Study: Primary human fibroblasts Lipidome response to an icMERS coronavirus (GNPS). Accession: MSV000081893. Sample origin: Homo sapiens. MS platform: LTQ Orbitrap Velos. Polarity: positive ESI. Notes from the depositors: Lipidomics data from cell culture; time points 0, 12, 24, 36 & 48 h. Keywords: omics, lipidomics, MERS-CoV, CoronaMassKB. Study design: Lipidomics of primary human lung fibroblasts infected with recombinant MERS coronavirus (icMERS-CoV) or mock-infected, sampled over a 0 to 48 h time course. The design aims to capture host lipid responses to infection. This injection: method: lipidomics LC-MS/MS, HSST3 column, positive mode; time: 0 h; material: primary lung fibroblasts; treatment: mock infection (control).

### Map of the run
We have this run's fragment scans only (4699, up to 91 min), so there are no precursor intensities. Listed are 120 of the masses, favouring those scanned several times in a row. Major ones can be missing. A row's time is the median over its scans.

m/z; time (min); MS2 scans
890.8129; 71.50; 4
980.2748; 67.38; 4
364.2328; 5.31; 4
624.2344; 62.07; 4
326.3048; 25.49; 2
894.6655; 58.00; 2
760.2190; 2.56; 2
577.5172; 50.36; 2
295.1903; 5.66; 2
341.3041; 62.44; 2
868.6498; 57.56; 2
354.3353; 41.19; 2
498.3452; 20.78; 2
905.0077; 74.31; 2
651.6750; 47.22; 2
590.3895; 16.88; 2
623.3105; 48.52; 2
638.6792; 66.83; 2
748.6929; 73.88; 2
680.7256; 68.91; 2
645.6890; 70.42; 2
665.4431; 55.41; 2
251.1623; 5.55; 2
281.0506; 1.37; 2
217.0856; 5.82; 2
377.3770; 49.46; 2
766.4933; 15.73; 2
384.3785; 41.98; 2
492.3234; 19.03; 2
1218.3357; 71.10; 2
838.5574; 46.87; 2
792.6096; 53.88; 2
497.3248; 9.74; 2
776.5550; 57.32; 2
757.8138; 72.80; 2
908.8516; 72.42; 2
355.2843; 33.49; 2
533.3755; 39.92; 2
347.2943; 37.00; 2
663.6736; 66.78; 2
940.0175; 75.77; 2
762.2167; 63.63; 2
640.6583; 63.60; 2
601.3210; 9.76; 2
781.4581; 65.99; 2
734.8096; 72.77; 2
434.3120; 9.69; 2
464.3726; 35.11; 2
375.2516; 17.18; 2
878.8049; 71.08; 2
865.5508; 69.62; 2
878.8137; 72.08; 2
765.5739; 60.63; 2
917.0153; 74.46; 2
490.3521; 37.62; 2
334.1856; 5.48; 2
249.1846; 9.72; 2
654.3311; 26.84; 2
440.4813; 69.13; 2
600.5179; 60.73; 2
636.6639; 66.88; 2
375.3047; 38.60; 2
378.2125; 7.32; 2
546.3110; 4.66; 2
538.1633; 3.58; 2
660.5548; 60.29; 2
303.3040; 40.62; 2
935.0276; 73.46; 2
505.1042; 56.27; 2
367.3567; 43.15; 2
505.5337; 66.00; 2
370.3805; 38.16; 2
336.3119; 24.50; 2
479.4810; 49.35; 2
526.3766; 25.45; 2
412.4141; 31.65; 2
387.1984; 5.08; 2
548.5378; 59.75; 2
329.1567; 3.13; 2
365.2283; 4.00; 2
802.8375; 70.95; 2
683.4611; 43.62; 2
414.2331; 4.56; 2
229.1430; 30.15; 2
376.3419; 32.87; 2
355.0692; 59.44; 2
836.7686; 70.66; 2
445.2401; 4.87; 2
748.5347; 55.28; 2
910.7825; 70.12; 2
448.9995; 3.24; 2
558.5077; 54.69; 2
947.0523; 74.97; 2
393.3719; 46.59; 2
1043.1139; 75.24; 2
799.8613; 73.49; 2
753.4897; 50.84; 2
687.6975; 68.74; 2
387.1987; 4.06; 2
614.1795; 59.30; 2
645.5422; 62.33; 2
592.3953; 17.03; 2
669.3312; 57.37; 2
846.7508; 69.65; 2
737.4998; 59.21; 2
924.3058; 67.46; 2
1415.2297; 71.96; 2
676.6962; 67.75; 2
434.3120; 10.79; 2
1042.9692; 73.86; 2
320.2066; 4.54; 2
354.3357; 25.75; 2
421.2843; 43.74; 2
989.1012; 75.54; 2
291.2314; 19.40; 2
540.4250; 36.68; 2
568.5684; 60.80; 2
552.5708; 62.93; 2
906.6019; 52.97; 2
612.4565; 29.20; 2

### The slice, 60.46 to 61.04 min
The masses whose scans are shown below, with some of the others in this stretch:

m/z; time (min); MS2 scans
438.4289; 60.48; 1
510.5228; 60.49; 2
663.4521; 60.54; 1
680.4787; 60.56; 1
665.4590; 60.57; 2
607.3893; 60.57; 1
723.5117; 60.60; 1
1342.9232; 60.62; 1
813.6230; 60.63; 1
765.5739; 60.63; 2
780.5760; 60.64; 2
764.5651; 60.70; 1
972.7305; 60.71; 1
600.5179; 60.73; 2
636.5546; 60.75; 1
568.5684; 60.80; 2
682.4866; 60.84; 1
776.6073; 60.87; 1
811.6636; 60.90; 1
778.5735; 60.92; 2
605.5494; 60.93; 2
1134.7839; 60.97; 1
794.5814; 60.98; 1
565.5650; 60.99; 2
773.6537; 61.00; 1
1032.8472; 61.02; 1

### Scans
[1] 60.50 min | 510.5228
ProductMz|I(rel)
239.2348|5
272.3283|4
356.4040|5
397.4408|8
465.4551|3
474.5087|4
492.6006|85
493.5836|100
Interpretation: Tentative composition C33H68NO2+. A better scan would help confirm this.

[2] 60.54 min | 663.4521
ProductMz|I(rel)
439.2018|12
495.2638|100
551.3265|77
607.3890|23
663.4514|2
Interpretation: [M+H]+ of C42H63O4P; probably Tris(2,4-di-tert-butylphenyl)phosphate, CC(C)(C)c1ccc(OP(=O)(Oc2ccc(C(C)(C)C)cc2C(C)(C)C)Oc2ccc(C(C)(C)C)cc2C(C)(C)C)c(C(C)(C)C)c1 or a near isomer. Estimated probability 0.75.
Peaks:
439.2018: C26H32O4P+
495.2638: C30H40O4P+
551.3265: C34H48O4P+
607.3890: C38H56O4P+
663.4514: precursor
Candidates for C42H63O4P [M+H]+, with the chance of each:
0.40 Tris(2,4-di-tert-butylphenyl)phosphate, CC(C)(C)c1ccc(OP(=O)(Oc2ccc(C(C)(C)C)cc2C(C)(C)C)Oc2ccc(C(C)(C)C)cc2C(C)(C)C)c(C(C)(C)C)c1
0.04 tris(3,5-ditert-butylphenyl) phosphate, CC(C)(C)c1cc(OP(=O)(Oc2cc(C(C)(C)C)cc(C(C)(C)C)c2)Oc2cc(C(C)(C)C)cc(C(C)(C)C)c2)cc(C(C)(C)C)c1
0.56 not listed

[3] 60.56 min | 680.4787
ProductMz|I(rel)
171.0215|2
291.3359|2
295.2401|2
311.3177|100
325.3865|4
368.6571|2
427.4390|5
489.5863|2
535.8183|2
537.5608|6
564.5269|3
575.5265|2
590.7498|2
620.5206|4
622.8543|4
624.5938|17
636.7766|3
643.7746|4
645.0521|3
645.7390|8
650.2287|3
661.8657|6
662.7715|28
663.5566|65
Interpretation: Ion formula C42H67NO4P+; adduct and structure open. This ion alone may not settle the call.

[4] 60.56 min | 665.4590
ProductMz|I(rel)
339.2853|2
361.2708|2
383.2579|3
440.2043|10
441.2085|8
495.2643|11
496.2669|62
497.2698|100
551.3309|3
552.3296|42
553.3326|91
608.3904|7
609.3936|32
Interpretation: Tentative composition C42H64O4P+. The selected precursor is its M+2 isotope peak.

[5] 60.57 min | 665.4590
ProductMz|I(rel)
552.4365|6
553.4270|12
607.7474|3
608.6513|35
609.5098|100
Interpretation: Ion formula C42H64O4P+; adduct and structure open. The selected precursor is its M+2 isotope peak.

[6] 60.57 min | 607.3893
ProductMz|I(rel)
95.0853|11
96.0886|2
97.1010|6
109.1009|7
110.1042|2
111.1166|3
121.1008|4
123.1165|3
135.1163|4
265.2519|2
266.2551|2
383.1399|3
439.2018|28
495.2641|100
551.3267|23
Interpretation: C38H56O4P+; most likely C38H55O4P as [M+H]+. No structure assigned. Estimated probability 0.81.
Peaks:
95.0853: C7H11+
97.1010: C7H13+
109.1009: C8H13+
439.2018: C26H32O4P+
495.2641: C30H40O4P+
551.3267: C34H48O4P+
Candidates for C38H55O4P [M+H]+, with the chance of each:
0.15 CC(C)(C)c1ccc(OP(=O)(Oc2ccc(C(C)(C)C)cc2C(C)(C)C)Oc2ccc(C(C)(C)C)cc2C(C)(C)C)cc1 (in silico)
0.06 (2-tert-butylphenyl) bis(2,4-ditert-butylphenyl) phosphate, CC(C)(C)c1ccc(OP(=O)(Oc2ccccc2C(C)(C)C)Oc2ccc(C(C)(C)C)cc2C(C)(C)C)c(C(C)(C)C)c1
0.79 not listed

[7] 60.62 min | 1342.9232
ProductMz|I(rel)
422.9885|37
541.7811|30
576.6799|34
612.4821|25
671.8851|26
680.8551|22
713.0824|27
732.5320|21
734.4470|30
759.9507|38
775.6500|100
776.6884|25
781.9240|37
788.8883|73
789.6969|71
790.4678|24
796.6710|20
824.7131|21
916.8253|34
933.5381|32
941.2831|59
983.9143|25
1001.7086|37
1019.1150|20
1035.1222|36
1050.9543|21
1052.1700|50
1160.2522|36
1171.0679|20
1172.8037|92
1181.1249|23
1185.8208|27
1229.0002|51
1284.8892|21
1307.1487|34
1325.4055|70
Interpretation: Ion formula C84H130NO8P2+; adduct and structure open. This ion alone may not settle the call. Some main peaks are unassigned, so the spectrum may be mixed.

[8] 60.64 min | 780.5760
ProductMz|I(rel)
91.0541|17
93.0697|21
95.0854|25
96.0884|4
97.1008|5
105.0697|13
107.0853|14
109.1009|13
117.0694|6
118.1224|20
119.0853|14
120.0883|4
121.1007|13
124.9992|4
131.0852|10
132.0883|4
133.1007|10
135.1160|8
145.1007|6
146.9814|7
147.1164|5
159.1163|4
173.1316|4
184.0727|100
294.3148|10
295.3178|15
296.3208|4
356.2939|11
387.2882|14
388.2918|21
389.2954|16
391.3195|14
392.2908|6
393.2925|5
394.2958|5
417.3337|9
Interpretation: Fragments with one fitting formula: 145.1007 C11H13+, 135.1160 C10H15+, 133.1007 C10H13+, 131.0852 C10H11+, 121.1007 C9H13+, 119.0853 C9H11+, 118.1224 C6H16NO+, 117.0694 C9H9+, 109.1009 C8H13+, 107.0853 C8H11+, 105.0697 C8H9+, 97.1008 C7H13+, 95.0854 C7H11+, 93.0697 C7H9+, 91.0541 C7H7+.

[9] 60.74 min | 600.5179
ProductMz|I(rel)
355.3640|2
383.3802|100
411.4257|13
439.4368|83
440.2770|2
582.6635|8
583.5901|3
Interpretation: Ion formula C35H70NO6+; adduct and structure open. A better scan would help confirm this. Some main peaks are unassigned, so the spectrum may be mixed.

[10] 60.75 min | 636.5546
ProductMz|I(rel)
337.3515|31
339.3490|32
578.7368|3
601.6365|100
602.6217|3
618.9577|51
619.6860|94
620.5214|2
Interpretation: Reads as inorganic or metal-containing ion. Estimated probability 0.80.

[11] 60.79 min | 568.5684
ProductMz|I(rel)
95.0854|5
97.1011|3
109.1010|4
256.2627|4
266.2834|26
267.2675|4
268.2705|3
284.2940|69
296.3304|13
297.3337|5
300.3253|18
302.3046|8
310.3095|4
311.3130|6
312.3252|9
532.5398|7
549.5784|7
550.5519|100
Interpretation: Reads as inorganic or metal-containing ion. A better scan would help confirm this. Estimated probability 0.72.

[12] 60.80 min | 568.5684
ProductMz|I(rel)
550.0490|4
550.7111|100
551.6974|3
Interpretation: Reads as inorganic or metal-containing ion. A better scan would help confirm this. Estimated probability 0.74.

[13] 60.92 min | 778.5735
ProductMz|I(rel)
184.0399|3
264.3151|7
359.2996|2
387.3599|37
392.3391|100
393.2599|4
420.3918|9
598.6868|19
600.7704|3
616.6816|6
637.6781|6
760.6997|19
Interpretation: Tentative composition C45H81NO7P+. Estimated probability 0.50.
Peaks:
387.3599: C27H47O+

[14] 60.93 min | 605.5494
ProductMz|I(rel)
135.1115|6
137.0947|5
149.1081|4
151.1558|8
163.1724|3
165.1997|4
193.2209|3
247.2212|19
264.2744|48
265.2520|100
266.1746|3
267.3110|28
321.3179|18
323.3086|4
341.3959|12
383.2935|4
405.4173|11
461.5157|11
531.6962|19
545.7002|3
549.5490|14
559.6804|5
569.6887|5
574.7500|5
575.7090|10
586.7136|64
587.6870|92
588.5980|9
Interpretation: Tentative composition C39H73O4+.

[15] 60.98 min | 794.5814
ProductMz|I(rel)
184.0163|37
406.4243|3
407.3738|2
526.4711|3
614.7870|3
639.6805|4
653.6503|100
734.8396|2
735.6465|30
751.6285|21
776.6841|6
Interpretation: Tentative composition C44H86KNO6P+. This ion alone may not settle the call.

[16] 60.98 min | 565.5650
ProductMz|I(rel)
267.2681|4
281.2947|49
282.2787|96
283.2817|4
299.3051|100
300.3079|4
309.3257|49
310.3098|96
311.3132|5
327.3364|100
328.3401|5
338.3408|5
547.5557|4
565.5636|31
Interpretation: [M+H]+ of C36H72N2O2; a weak lead is N-[2-(hexadecanoylamino)ethyl]octadecanamide, CCCCCCCCCCCCCCCCCC(=O)NCCNC(=O)CCCCCCCCCCCCCCC or something close to it. Estimated probability 0.52.
Peaks:
267.2681: C18H35O+
281.2947: C18H37N2+
282.2787: C18H36NO+
299.3051: C18H39N2O+
309.3257: C20H41N2+
310.3098: C20H40NO+
327.3364: C20H43N2O+
338.3408: C22H44NO+
547.5557: C36H71N2O+
565.5636: precursor
Candidates for C36H72N2O2 [M+H]+, with the chance of each:
0.42 N-[2-(hexadecanoylamino)ethyl]octadecanamide, CCCCCCCCCCCCCCCCCC(=O)NCCNC(=O)CCCCCCCCCCCCCCC
0.58 not listed

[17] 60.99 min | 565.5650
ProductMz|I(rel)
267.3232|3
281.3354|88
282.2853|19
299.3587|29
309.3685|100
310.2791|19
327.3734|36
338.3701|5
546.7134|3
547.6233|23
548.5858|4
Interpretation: Ion formula C36H73N2O2+; adduct and structure open. A better scan would help confirm this. Some main peaks are unassigned, so the spectrum may be mixed.

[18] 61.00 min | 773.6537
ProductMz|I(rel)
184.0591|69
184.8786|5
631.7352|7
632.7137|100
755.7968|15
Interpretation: Tentative composition C44H90N2O6P+. A better scan would help confirm this. Some main peaks are unassigned, so the spectrum may be mixed.

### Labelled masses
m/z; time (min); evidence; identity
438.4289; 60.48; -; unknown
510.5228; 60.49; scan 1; tentatively C33H68NO2+
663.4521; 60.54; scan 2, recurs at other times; likely Tris(2,4-di-tert-butylphenyl)phosphate or an isomer, C42H63O4P [M+H]+, usually a lab contaminant (perhaps background, or a peak's tail)
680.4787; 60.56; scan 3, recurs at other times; probably C42H67NO4P+ (perhaps background, or a peak's tail)
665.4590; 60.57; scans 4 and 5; perhaps an isotope peak of C42H64O4P+
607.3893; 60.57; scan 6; probably C38H55O4P [M+H]+
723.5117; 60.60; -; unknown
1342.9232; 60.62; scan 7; probably C84H130NO8P2+ (the spectrum may be mixed)
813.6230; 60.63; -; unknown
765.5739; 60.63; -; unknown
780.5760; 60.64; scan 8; unknown
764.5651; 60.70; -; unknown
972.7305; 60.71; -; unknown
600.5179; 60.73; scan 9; probably C35H70NO6+ (the spectrum may be mixed)
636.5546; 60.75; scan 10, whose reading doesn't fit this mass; unknown
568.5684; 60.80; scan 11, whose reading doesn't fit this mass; unknown
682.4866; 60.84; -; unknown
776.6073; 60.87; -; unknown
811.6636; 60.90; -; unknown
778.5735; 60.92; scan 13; tentatively C45H81NO7P+
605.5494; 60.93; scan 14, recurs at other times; tentatively C39H73O4+ (perhaps background, or a peak's tail)
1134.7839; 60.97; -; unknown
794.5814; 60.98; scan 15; tentatively C44H86KNO6P+
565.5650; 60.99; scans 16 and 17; tentatively N-[2-(hexadecanoylamino)ethyl]octadecanamide or an isomer, C36H72N2O2 [M+H]+, usually a lab contaminant
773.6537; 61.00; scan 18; tentatively C44H90N2O6P+ (the spectrum may be mixed)
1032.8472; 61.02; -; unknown